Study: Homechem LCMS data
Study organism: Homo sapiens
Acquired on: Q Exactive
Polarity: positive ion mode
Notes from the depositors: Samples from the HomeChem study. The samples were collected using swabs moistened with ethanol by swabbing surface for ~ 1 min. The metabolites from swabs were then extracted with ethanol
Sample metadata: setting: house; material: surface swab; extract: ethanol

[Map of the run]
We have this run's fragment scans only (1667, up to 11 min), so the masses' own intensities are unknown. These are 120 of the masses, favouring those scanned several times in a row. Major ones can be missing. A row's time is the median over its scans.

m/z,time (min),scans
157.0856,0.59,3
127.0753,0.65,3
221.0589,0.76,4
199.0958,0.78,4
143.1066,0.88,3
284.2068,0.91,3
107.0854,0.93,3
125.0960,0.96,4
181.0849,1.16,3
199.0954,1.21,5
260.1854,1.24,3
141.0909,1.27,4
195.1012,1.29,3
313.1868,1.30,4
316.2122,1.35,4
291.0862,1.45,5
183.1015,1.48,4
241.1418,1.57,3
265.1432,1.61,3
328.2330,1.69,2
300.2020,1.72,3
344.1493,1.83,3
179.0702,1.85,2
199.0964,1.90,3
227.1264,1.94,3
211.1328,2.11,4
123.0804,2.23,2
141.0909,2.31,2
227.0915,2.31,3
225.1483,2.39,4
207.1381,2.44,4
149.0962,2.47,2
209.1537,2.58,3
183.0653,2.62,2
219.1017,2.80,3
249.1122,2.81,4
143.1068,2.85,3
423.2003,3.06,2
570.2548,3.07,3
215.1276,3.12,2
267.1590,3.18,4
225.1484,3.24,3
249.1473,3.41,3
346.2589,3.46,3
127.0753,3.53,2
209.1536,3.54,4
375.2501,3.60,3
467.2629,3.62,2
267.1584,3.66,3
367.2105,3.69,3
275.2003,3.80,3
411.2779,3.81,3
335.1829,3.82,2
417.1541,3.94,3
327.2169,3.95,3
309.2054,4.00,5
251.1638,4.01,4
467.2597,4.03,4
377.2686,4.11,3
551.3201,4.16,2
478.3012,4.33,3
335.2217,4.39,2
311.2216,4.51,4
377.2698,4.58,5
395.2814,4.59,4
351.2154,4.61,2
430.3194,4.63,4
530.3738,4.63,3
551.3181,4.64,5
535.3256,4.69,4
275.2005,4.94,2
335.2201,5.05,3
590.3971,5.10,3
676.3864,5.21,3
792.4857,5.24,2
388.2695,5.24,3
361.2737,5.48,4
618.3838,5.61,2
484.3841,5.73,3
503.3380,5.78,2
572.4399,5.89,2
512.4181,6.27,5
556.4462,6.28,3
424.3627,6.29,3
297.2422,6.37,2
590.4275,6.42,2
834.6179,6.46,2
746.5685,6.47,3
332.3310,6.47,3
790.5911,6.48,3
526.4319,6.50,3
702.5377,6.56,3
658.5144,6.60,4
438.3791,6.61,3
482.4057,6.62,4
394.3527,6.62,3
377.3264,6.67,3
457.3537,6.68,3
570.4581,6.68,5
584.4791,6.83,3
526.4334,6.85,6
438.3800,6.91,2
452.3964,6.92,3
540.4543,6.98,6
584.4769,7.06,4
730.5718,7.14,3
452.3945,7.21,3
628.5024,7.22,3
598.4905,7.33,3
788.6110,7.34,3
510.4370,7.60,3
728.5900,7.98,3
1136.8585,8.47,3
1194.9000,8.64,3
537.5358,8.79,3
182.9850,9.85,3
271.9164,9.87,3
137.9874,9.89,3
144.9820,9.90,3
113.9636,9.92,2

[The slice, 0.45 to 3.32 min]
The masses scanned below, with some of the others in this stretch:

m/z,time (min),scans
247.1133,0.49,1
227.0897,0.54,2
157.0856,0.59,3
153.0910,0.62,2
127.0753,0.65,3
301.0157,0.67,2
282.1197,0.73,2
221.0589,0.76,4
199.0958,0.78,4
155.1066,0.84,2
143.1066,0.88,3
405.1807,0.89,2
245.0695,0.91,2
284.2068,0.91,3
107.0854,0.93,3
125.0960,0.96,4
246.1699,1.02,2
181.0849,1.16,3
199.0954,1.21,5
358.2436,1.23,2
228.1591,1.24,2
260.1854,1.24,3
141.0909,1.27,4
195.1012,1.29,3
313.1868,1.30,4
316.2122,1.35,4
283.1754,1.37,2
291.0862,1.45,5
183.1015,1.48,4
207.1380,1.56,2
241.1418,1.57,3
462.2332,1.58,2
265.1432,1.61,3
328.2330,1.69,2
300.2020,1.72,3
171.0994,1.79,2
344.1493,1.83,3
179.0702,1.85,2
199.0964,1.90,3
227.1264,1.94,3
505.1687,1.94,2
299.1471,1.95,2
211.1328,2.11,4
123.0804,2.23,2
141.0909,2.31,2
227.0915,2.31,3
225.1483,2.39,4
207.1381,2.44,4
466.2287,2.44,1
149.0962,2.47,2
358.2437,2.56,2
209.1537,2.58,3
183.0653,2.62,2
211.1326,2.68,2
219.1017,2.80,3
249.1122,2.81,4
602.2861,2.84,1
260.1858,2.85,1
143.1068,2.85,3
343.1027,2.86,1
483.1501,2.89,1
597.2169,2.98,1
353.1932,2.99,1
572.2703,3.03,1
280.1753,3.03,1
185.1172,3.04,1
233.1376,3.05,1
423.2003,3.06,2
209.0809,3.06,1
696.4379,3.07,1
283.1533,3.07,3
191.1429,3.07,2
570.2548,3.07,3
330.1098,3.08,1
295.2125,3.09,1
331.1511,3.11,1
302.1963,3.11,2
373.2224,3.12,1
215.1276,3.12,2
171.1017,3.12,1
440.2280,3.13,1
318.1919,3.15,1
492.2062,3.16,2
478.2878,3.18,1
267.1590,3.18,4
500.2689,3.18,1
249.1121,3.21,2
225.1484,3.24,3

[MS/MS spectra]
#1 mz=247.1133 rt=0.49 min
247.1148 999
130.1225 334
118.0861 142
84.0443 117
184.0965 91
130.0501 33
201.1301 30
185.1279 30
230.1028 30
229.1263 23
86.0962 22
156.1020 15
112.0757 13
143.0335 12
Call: Fragments with one fitting formula: 130.0501 C5H8NO3+. No formula scored well. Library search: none.

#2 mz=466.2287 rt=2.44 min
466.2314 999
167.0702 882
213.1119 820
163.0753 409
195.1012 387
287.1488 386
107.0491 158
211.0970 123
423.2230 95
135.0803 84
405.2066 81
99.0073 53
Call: Losses from the precursor: HNCO to 423.2230. Tentative formulas, best first: C20H36NO11+, score 0.90. Assuming C20H36NO11+: peaks explained: 423.2230 C19H35O10+, 287.1488 C14H23O6+, 213.1119 C11H17O4+, 211.0970 C11H15O4+, 195.1012 C11H15O3+, 167.0702 C9H11O3+, 163.0753 C10H11O2+, 135.0803 C9H11O+, 107.0491 C7H7O+, 99.0073 C4H3O3+. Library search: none.

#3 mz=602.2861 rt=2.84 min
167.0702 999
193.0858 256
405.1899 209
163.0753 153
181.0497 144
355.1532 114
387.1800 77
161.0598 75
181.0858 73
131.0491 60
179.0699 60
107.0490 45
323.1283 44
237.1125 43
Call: Tentative formulas, best first: C32H45NO8P+, score 0.09. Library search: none.

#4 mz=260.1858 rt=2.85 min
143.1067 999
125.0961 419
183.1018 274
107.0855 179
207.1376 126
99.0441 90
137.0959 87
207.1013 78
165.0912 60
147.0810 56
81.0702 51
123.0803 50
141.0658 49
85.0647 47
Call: C13H26NO4+; most likely C13H22O4 as [M+NH4]+. No structure assigned.
Assigned peaks:
- 207.1376 = C13H19O2+
- 183.1018 = C10H15O3+
- 165.0912 = C10H13O2+
- 147.0810 = C10H11O+
- 143.1067 = C8H15O2+
- 137.0959 = C9H13O+
- 125.0961 = C8H13O+
- 123.0803 = C8H11O+
- 107.0855 = C8H11+
- 99.0441 = C5H7O2+
- 85.0647 = C5H9O+
- 81.0702 = C6H9+

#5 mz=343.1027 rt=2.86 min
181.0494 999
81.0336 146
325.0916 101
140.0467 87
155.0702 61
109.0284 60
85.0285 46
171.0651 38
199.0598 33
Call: [M+H-H2O]+ of C15H20O10; a weak lead is COc1cc(C(=O)OCC2OC(O)C(O)C(O)C2O)cc(OC)c1O or something close to it. Class: Tannins.
Assigned peaks:
- 325.0916 = C15H17O8+
- 181.0494 = C9H9O4+
- 155.0702 = C8H11O3+
- 109.0284 = C6H5O2+
- 85.0285 = C4H5O2+
- 81.0336 = C5H5O+

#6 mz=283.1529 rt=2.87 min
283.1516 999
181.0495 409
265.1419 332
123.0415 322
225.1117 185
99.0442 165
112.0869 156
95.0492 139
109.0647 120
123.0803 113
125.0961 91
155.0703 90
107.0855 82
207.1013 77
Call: Losses from the precursor: H2O to 265.1419. Fragments with one fitting formula: 155.0703 C8H11O3+, 125.0961 C8H13O+, 123.0803 C8H11O+, 107.0855 C8H11+, 99.0442 C5H7O2+, 95.0492 C6H7O+. No formula scored well. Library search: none.

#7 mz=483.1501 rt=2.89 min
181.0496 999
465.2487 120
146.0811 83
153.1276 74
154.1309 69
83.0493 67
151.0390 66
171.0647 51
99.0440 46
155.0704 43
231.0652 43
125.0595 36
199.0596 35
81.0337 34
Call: C22H27O12+; most likely C22H26O12 as [M+H]+. No structure assigned. Class: Tannins.
Assigned peaks:
- 231.0652 = C13H11O4+
- 181.0496 = C9H9O4+
- 171.0647 = C8H11O4+
- 155.0704 = C8H11O3+
- 153.1276 = C10H17O+
- 151.0390 = C8H7O3+
- 99.0440 = C5H7O2+
- 83.0493 = C5H7O+
Chance of each structure for C22H26O12 [M+H]+:
- 4-Hydroxy-2-methoxyphenol 1-O-(6-O-syringoyl)glucoside, COc1cc(O)ccc1OC1OC(COC(=O)c2cc(OC)c(O)c(OC)c2)C(O)C(O)C1O (0.13)
- COc1cc(OC2OC(COC(=O)c3cc(OC)c(O)c(OC)c3)C(O)C(O)C2O)ccc1O (0.11)
- not listed (0.76)

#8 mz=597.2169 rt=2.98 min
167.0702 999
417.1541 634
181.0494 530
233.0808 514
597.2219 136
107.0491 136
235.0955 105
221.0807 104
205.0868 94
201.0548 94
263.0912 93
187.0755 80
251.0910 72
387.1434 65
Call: [M+H]+ of C28H36O14; a weak lead is COc1cc(C(=O)C2COC(c3cc(OC)c(OC4OC(CO)C(O)C(O)C4O)c(OC)c3)C2CO)cc(OC)c1O or something close to it. Class: Lignan glycosides.
Assigned peaks:
- 597.2219 = C28H37O14+ (precursor)
- 417.1541 = C22H25O8+
- 387.1434 = C21H23O7+
- 263.0912 = C14H15O5+
- 251.0910 = C13H15O5+
- 235.0955 = C13H15O4+
- 233.0808 = C13H13O4+
- 221.0807 = C12H13O4+
- 205.0868 = C12H13O3+
- 201.0548 = C12H9O3+
- 187.0755 = C12H11O2+
- 181.0494 = C9H9O4+
- 167.0702 = C9H11O3+
- 107.0491 = C7H7O+

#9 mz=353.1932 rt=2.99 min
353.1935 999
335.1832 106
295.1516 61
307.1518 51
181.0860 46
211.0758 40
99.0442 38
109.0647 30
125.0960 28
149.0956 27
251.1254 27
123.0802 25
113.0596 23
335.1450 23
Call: Best ion formula, uncertain: C14H29N2O8+. Another ion of the same compound would help confirm this.
Assigned peaks:
- 353.1935 = C14H29N2O8+ (precursor)
- 181.0860 = C10H13O3+
- 149.0956 = C10H13O+
- 125.0960 = C8H13O+
- 123.0802 = C8H11O+
- 113.0596 = C6H9O2+
- 109.0647 = C7H9O+
- 99.0442 = C5H7O2+

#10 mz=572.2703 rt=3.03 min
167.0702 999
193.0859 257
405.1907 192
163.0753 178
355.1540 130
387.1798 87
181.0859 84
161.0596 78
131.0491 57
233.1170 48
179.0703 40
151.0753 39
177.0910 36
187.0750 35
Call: [M+NH4]+ of C27H38O12; a weak lead is Ssioriside, COc1cc(CC(CO)C(COC2OCC(O)C(O)C2O)Cc2cc(OC)c(O)c(OC)c2)cc(OC)c1O or something close to it. Class: Lignan glycosides.
Assigned peaks:
- 405.1907 = C22H29O7+
- 233.1170 = C14H17O3+
- 193.0859 = C11H13O3+
- 181.0859 = C10H13O3+
- 179.0703 = C10H11O3+
- 167.0702 = C9H11O3+
- 163.0753 = C10H11O2+
- 161.0596 = C10H9O2+
- 131.0491 = C9H7O+

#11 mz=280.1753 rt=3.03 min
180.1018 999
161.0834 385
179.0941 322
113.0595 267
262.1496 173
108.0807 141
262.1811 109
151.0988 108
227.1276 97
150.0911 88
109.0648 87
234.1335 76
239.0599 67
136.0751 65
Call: Best ion formula, uncertain: C12H26NO6+.
Assigned peaks:
- 234.1335 = C10H20NO5+
- 227.1276 = C12H19O4+
- 180.1018 = C10H14NO2+
- 179.0941 = C10H13NO2+•
- 161.0834 = C10H11NO+•
- 151.0988 = C9H13NO+•
- 150.0911 = C9H12NO+
- 113.0595 = C6H9O2+
- 109.0648 = C7H9O+

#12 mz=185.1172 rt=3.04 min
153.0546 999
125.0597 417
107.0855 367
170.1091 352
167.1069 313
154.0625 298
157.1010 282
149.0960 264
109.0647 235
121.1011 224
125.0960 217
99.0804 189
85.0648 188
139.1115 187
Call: C10H17O3+; most likely C10H16O3 as [M+H]+. No structure assigned.
Assigned peaks:
- 167.1069 = C10H15O2+
- 149.0960 = C10H13O+
- 139.1115 = C9H15O+
- 125.0960 = C8H13O+
- 125.0597 = C7H9O2+
- 121.1011 = C9H13+
- 109.0647 = C7H9O+
- 107.0855 = C8H11+
- 99.0804 = C6H11O+
- 85.0648 = C5H9O+

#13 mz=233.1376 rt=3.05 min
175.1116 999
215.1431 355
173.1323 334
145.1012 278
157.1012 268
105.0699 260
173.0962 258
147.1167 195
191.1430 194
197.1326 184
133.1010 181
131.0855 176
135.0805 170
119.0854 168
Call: The ion is C11H21O5+. Another ion of the same compound would help confirm this.

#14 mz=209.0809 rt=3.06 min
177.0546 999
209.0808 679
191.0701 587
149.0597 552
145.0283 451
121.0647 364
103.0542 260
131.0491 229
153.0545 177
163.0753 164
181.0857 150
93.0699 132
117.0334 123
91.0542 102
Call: Tentatively Sinapaldehyde, COc1cc(C=CC=O)cc(OC)c1O (C11H12O4, [M+H]+).
Assigned peaks:
- 209.0808 = C11H13O4+ (precursor)
- 191.0701 = C11H11O3+
- 181.0857 = C10H13O3+
- 177.0546 = C10H9O3+
- 163.0753 = C10H11O2+
- 153.0545 = C8H9O3+
- 149.0597 = C9H9O2+
- 145.0283 = C9H5O2+
- 131.0491 = C9H7O+
- 121.0647 = C8H9O+
- 117.0334 = C8H5O+
- 103.0542 = C8H7+
- 93.0699 = C7H9+
- 91.0542 = C7H7+
Chance of each structure for C11H12O4 [M+H]+:
- Sinapaldehyde, COc1cc(C=CC=O)cc(OC)c1O (0.64)
- 6,8-dimethoxy-2H-chromen-7-ol, COc1cc2c(c(OC)c1O)OCC=C2 (0.05)
- C=CCC1=CC(=O)C(OC)=C(OC)C1=O (in silico) (0.03)
- not listed (0.28)

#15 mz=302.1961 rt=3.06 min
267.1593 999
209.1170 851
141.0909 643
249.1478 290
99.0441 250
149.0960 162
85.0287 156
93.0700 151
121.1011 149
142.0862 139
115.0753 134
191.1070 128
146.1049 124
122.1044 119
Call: C15H28NO5+; most likely C15H24O5 as [M+NH4]+. No structure assigned.
Assigned peaks:
- 267.1593 = C15H23O4+
- 249.1478 = C15H21O3+
- 209.1170 = C12H17O3+
- 191.1070 = C12H15O2+
- 149.0960 = C10H13O+
- 141.0909 = C8H13O2+
- 121.1011 = C9H13+
- 115.0753 = C6H11O2+
- 99.0441 = C5H7O2+
- 93.0700 = C7H9+
- 85.0287 = C4H5O2+

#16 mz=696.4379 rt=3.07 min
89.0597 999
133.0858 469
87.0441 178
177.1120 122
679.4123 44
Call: [M+NH4]+ of C30H62O16, probably HO-PEG15-OH, OCCOCCOCCOCCOCCOCCOCCOCCOCCOCCOCCOCCOCCOCCOCCO.
Assigned peaks:
- 679.4123 = C30H63O16+
- 177.1120 = C8H17O4+ (*CCOCCOCCOCCO)
- 133.0858 = C6H13O3+ (*CCOCCOCCO)
- 89.0597 = C4H9O2+ (*CCOCCO)
- 87.0441 = C4H7O2+
Chance of each structure for C30H62O16 [M+NH4]+:
- HO-PEG15-OH, OCCOCCOCCOCCOCCOCCOCCOCCOCCOCCOCCOCCOCCOCCOCCO (0.89)
- not listed (0.11)

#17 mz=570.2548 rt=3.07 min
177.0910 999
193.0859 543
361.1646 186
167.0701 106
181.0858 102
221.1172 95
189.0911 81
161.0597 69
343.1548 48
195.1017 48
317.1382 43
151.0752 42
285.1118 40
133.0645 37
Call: [M+NH4]+ of C27H36O12; a weak lead is COc1cc(C2Oc3c(OC)cc(CCCO)cc3C2COC2OC(CO)C(O)C(O)C2O)cc(OC)c1O or something close to it. Class: 2-arylbenzofuran flavonoids.
Assigned peaks:
- 361.1646 = C20H25O6+
- 343.1548 = C20H23O5+
- 317.1382 = C18H21O5+
- 221.1172 = C13H17O3+
- 195.1017 = C11H15O3+
- 193.0859 = C11H13O3+
- 189.0911 = C12H13O2+
- 181.0858 = C10H13O3+
- 177.0910 = C11H13O2+
- 167.0701 = C9H11O3+
- 161.0597 = C10H9O2+
- 151.0752 = C9H11O2+
Chance of each structure for C27H36O12 [M+NH4]+:
- COc1cc(C2Oc3c(OC)cc(CCCO)cc3C2COC2OC(CO)C(O)C(O)C2O)cc(OC)c1O (0.25)
- not listed (0.75)

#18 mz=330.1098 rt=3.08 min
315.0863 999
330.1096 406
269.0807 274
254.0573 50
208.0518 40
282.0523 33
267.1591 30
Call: Reads as metal adduct ion.

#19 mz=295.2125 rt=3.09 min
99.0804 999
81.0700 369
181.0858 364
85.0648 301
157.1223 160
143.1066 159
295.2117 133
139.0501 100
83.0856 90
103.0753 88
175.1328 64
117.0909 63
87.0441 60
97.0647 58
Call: Best ion formula, uncertain: C14H31O6+. A better scan would help confirm this.
Assigned peaks:
- 295.2117 = C14H31O6+ (precursor)
- 175.1328 = C9H19O3+
- 157.1223 = C9H17O2+
- 143.1066 = C8H15O2+
- 117.0909 = C6H13O2+
- 103.0753 = C5H11O2+
- 99.0804 = C6H11O+
- 97.0647 = C6H9O+
- 87.0441 = C4H7O2+
- 85.0648 = C5H9O+
- 83.0856 = C6H11+
- 81.0700 = C6H9+

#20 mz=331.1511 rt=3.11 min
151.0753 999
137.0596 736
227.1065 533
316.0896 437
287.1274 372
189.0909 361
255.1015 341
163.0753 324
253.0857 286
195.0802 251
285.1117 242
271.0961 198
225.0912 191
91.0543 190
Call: Fragments with one fitting formula: 91.0543 C7H7+. No formula scored well. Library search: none.

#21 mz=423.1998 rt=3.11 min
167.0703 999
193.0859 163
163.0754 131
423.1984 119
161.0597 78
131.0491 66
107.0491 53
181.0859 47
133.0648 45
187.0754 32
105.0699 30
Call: Tentatively 5,5'-Dimethoxysecoisolariciresinol, COc1cc(CC(CO)C(CO)Cc2cc(OC)c(O)c(OC)c2)cc(OC)c1O (C22H30O8, [M+H]+). Class: Dibenzylbutane lignans.
Assigned peaks:
- 423.1984 = C22H31O8+ (precursor)
- 193.0859 = C11H13O3+
- 181.0859 = C10H13O3+
- 167.0703 = C9H11O3+
- 163.0754 = C10H11O2+
- 161.0597 = C10H9O2+
- 133.0648 = C9H9O+
- 131.0491 = C9H7O+
- 107.0491 = C7H7O+
Chance of each structure for C22H30O8 [M+H]+:
- 5,5'-Dimethoxysecoisolariciresinol, COc1cc(CC(CO)C(CO)Cc2cc(OC)c(O)c(OC)c2)cc(OC)c1O (0.56)
- COc1cc(CC(O)C(O)CC(O)CCc2cc(OC)c(O)c(OC)c2)ccc1O (0.04)
- not listed (0.40)

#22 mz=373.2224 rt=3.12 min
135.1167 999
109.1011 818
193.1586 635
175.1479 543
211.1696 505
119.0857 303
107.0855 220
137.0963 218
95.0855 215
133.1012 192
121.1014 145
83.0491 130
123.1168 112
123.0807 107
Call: C19H33O7+; most likely C19H32O7 as [M+H]+. No structure assigned. Class: Fatty Acyls.
Assigned peaks:
- 211.1696 = C13H23O2+
- 193.1586 = C13H21O+
- 175.1479 = C13H19+
- 137.0963 = C9H13O+
- 135.1167 = C10H15+
- 133.1012 = C10H13+
- 123.1168 = C9H15+
- 123.0807 = C8H11O+
- 121.1014 = C9H13+
- 119.0857 = C9H11+
- 109.1011 = C8H13+
- 107.0855 = C8H11+
- 95.0855 = C7H11+
- 83.0491 = C5H7O+
Chance of each structure for C19H32O7 [M+H]+:
- CC1=CC(=O)CC(C)(C)C1CCC(C)OC1OC(CO)C(O)C(O)C1O (0.12)
- not listed (0.88)

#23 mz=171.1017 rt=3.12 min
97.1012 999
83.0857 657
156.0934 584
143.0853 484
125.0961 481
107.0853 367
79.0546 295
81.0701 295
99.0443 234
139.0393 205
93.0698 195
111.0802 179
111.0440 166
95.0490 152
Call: C9H15O3+; most likely C9H14O3 as [M+H]+. No structure assigned.
Assigned peaks:
- 125.0961 = C8H13O+
- 111.0802 = C7H11O+
- 111.0440 = C6H7O2+
- 107.0853 = C8H11+
- 99.0443 = C5H7O2+
- 97.1012 = C7H13+
- 95.0490 = C6H7O+
- 93.0698 = C7H9+
- 83.0857 = C6H11+
- 81.0701 = C6H9+
- 79.0546 = C6H7+

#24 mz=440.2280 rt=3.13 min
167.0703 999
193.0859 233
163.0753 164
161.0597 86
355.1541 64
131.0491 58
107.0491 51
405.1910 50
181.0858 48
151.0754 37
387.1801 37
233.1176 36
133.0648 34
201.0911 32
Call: Elutes with scan 21, and together they fit one molecule, C22H30O8, as [M+H]+ there and [M+NH4]+ here. Tentatively 5,5'-Dimethoxysecoisolariciresinol, COc1cc(CC(CO)C(CO)Cc2cc(OC)c(O)c(OC)c2)cc(OC)c1O (C22H30O8, [M+NH4]+). Class: Dibenzylbutane lignans.
Assigned peaks:
- 405.1910 = C22H29O7+
- 355.1541 = C21H23O5+
- 193.0859 = C11H13O3+
- 181.0858 = C10H13O3+
- 167.0703 = C9H11O3+
- 163.0753 = C10H11O2+
- 161.0597 = C10H9O2+
- 131.0491 = C9H7O+
- 107.0491 = C7H7O+
Chance of each structure for C22H30O8 [M+NH4]+:
- 5,5'-Dimethoxysecoisolariciresinol, COc1cc(CC(CO)C(CO)Cc2cc(OC)c(O)c(OC)c2)cc(OC)c1O (0.54)
- not listed (0.46)

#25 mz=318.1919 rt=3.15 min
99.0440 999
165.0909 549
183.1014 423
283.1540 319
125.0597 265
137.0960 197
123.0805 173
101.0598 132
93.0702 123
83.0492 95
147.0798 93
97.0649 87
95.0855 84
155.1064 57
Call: Losses from the precursor: H2O + NH3 to 283.1540. Tentative formulas, best first: C15H28NO6+, score 0.63. Assuming C15H28NO6+: fragments: 283.1540 C15H23O5+, 183.1014 C10H15O3+, 165.0909 C10H13O2+, 155.1064 C9H15O2+, 147.0798 C10H11O+, 137.0960 C9H13O+, 125.0597 C7H9O2+, 123.0805 C8H11O+, 101.0598 C5H9O2+, 99.0440 C5H7O2+, 97.0649 C6H9O+, 95.0855 C7H11+, 93.0702 C7H9+, 83.0492 C5H7O+. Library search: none.

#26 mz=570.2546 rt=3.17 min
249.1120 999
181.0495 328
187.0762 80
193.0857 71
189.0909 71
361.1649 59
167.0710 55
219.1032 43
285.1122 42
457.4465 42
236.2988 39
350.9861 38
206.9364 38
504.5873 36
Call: C27H40NO12+; most likely C27H36O12 as [M+NH4]+. No structure assigned.
Assigned peaks:
- 361.1649 = C20H25O6+
- 285.1122 = C17H17O4+
- 249.1120 = C14H17O4+
- 193.0857 = C11H13O3+
- 189.0909 = C12H13O2+
- 187.0762 = C12H11O2+
- 181.0495 = C9H9O4+
- 167.0710 = C9H11O3+

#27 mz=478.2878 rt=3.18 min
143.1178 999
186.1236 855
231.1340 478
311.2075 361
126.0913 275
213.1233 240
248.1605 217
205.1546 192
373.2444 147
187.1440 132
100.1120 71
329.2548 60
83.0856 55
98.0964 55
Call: C20H40N5O8+; most likely C20H39N5O8 as [M+H]+. No structure assigned.
Assigned peaks:
- 373.2444 = C17H33N4O5+
- 329.2548 = C16H33N4O3+
- 248.1605 = C10H22N3O4+
- 231.1340 = C10H19N2O4+
- 213.1233 = C10H17N2O3+
- 205.1546 = C9H21N2O3+
- 187.1440 = C9H19N2O2+
- 186.1236 = C8H16N3O2+
- 143.1178 = C7H15N2O+
- 126.0913 = C7H12NO+
- 100.1120 = C6H14N+
- 98.0964 = C6H12N+
- 83.0856 = C6H11+

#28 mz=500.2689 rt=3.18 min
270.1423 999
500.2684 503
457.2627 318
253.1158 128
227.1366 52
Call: Elutes with scan 27, and together they fit one molecule, C20H39N5O8, as [M+H]+ there and [M+Na]+ here. That would make the ion C20H39N5NaO8+.
Assigned peaks:
- 500.2684 = C20H39N5NaO8+ (precursor)
- 457.2627 = C19H38N4NaO7+
- 270.1423 = C10H21N3NaO4+
- 253.1158 = C10H18N2NaO4+
- 227.1366 = C9H20N2NaO3+

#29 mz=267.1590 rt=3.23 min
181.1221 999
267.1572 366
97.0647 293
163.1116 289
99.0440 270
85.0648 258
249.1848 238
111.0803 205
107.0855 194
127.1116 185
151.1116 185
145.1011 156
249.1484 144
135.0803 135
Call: The ion is C15H23O4+.
Assigned peaks:
- 267.1572 = C15H23O4+ (precursor)
- 249.1484 = C15H21O3+
- 181.1221 = C11H17O2+
- 163.1116 = C11H15O+
- 151.1116 = C10H15O+
- 145.1011 = C11H13+
- 135.0803 = C9H11O+
- 127.1116 = C8H15O+
- 111.0803 = C7H11O+
- 107.0855 = C8H11+
- 99.0440 = C5H7O2+
- 97.0647 = C6H9O+
- 85.0648 = C5H9O+

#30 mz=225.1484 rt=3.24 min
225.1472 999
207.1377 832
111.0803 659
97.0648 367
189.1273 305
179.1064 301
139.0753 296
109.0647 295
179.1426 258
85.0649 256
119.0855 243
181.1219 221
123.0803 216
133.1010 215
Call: C13H21O3+; most likely C13H20O3 as [M+H]+. No structure assigned.
Assigned peaks:
- 225.1472 = C13H21O3+ (precursor)
- 207.1377 = C13H19O2+
- 189.1273 = C13H17O+
- 181.1219 = C11H17O2+
- 179.1426 = C12H19O+
- 179.1064 = C11H15O2+
- 139.0753 = C8H11O2+
- 133.1010 = C10H13+
- 123.0803 = C8H11O+
- 119.0855 = C9H11+
- 111.0803 = C7H11O+
- 109.0647 = C7H9O+
- 97.0648 = C6H9O+
- 85.0649 = C5H9O+
Chance of each structure for C13H20O3 [M+H]+:
- 8-methyl-2,7,12-trioxatricyclo[9.4.0.03,8]pentadec-9-ene, CC12C=CC3OCCCC3OC1CCCO2 (0.07)
- 2,7,13-trioxatricyclo[10.4.0.03,8]hexadec-9-ene, C1=CC2OCCCC2OC2CCCOC2C1 (0.05)
- not listed (0.88)

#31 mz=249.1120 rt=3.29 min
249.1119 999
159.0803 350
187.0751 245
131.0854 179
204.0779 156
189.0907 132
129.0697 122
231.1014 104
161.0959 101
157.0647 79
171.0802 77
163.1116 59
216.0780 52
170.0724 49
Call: The ion is C14H17O4+.
Assigned peaks:
- 249.1119 = C14H17O4+ (precursor)
- 231.1014 = C14H15O3+
- 216.0780 = C13H12O3+•
- 204.0779 = C12H12O3+•
- 189.0907 = C12H13O2+
- 187.0751 = C12H11O2+
- 171.0802 = C12H11O+
- 170.0724 = C12H10O+•
- 163.1116 = C11H15O+
- 161.0959 = C11H13O+
- 159.0803 = C11H11O+
- 157.0647 = C11H9O+
- 131.0854 = C10H11+
- 129.0697 = C10H9+

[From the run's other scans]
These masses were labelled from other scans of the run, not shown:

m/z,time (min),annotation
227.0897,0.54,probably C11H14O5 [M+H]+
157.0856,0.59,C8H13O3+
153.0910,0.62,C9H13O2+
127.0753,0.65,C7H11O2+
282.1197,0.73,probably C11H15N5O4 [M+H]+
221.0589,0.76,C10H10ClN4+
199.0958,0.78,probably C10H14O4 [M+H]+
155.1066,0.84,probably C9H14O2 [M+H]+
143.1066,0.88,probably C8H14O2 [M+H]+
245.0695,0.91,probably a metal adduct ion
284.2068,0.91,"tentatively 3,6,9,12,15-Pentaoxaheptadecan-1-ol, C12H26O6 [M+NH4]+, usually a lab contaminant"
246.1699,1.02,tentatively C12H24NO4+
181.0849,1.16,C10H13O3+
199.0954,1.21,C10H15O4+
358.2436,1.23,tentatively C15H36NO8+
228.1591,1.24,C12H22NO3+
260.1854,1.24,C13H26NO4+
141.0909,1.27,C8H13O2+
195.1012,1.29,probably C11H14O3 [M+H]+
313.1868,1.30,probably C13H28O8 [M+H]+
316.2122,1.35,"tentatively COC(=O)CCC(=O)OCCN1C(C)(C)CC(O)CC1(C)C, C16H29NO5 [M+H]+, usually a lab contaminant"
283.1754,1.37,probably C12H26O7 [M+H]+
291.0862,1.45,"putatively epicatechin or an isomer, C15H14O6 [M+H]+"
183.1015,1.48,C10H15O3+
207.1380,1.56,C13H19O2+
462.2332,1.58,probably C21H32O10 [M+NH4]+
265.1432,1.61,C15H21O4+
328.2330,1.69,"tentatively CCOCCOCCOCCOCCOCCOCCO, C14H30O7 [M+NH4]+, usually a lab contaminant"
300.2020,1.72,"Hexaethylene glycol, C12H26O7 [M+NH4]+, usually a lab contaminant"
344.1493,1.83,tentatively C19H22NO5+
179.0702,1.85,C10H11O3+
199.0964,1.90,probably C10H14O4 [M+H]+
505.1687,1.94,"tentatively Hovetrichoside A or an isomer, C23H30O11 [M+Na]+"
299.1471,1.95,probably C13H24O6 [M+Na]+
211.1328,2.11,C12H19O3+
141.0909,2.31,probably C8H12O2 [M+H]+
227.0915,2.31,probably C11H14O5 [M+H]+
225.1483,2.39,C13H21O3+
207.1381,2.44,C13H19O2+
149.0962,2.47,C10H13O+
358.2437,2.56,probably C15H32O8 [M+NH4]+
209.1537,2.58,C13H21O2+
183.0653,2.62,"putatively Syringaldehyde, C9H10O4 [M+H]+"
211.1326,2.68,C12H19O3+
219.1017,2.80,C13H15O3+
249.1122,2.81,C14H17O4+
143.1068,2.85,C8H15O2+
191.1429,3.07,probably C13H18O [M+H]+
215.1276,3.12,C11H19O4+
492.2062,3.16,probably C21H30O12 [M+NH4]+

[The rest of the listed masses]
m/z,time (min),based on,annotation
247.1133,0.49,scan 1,not assigned
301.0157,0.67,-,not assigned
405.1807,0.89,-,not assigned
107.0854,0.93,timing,probably [M+H-2H2O]+ of the molecule that gives 143.1066 (C8H14O2)
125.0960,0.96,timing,probably [M+H-H2O]+ of the molecule that gives 143.1066 (C8H14O2)
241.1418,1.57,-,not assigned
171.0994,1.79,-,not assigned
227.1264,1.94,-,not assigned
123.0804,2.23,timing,probably [M+H-H2O]+ of the molecule that gives 141.0909 (C8H12O2)
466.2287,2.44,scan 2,not assigned
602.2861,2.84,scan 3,not assigned
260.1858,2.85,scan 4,probably C13H22O4 [M+NH4]+
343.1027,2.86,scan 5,"tentatively COc1cc(C(=O)OCC2OC(O)C(O)C(O)C2O)cc(OC)c1O or an isomer, C15H20O10 [M+H-H2O]+"
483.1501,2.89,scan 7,probably C22H26O12 [M+H]+
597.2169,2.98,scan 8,"tentatively COc1cc(C(=O)C2COC(c3cc(OC)c(OC4OC(CO)C(O)C(O)C4O)c(OC)c3)C2CO)cc(OC)c1O or an isomer, C28H36O14 [M+H]+"
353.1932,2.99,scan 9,tentatively C14H29N2O8+
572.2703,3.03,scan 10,"tentatively Ssioriside or an isomer, C27H38O12 [M+NH4]+"
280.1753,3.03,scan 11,tentatively C12H26NO6+
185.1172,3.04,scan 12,probably C10H16O3 [M+H]+
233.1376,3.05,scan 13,probably C11H21O5+
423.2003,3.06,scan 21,"tentatively 5,5'-Dimethoxysecoisolariciresinol, C22H30O8 [M+H]+"
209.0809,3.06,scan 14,"tentatively Sinapaldehyde, C11H12O4 [M+H]+"
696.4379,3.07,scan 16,"likely HO-PEG15-OH, C30H62O16 [M+NH4]+, usually a lab contaminant"
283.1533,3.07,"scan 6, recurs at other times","not assigned (perhaps background, or a peak's tail)"
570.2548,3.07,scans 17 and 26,"tentatively COc1cc(C2Oc3c(OC)cc(CCCO)cc3C2COC2OC(CO)C(O)C(O)C2O)cc(OC)c1O or an isomer, C27H36O12 [M+NH4]+"
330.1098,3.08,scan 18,probably a metal adduct ion
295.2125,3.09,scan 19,tentatively C14H31O6+
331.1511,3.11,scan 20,not assigned
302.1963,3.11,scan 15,probably C15H24O5 [M+NH4]+
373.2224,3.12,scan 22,probably C19H32O7 [M+H]+
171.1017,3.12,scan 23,probably C9H14O3 [M+H]+
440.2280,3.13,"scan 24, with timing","probably [M+NH4]+ of the molecule that gives 423.2003 (tentatively 5,5'-Dimethoxysecoisolariciresinol)"
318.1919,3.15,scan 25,not assigned
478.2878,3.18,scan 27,probably C20H39N5O8 [M+H]+
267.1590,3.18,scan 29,C15H23O4+
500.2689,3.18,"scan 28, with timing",probably [M+Na]+ of the molecule that gives 478.2878 (C20H39N5O8)
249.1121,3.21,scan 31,C14H17O4+
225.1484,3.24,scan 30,probably C13H20O3 [M+H]+

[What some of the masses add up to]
- At 0.88 min, 3 masses probably come from one molecule, C8H14O2: 143.1066 [M+H]+, 125.0960 [M+H-H2O]+ and 107.0854 [M+H-2H2O]+.
- At 2.31 min, 2 masses probably come from one molecule, C8H12O2: 141.0909 [M+H]+ and 123.0804 [M+H-H2O]+.
- At 3.06 min, 2 masses probably come from one molecule, tentatively 5,5'-Dimethoxysecoisolariciresinol (C22H30O8): 423.2003 [M+H]+ and 440.2280 [M+NH4]+.
- At 3.18 min, 2 masses probably come from one molecule, C20H39N5O8: 478.2878 [M+H]+ and 500.2689 [M+Na]+.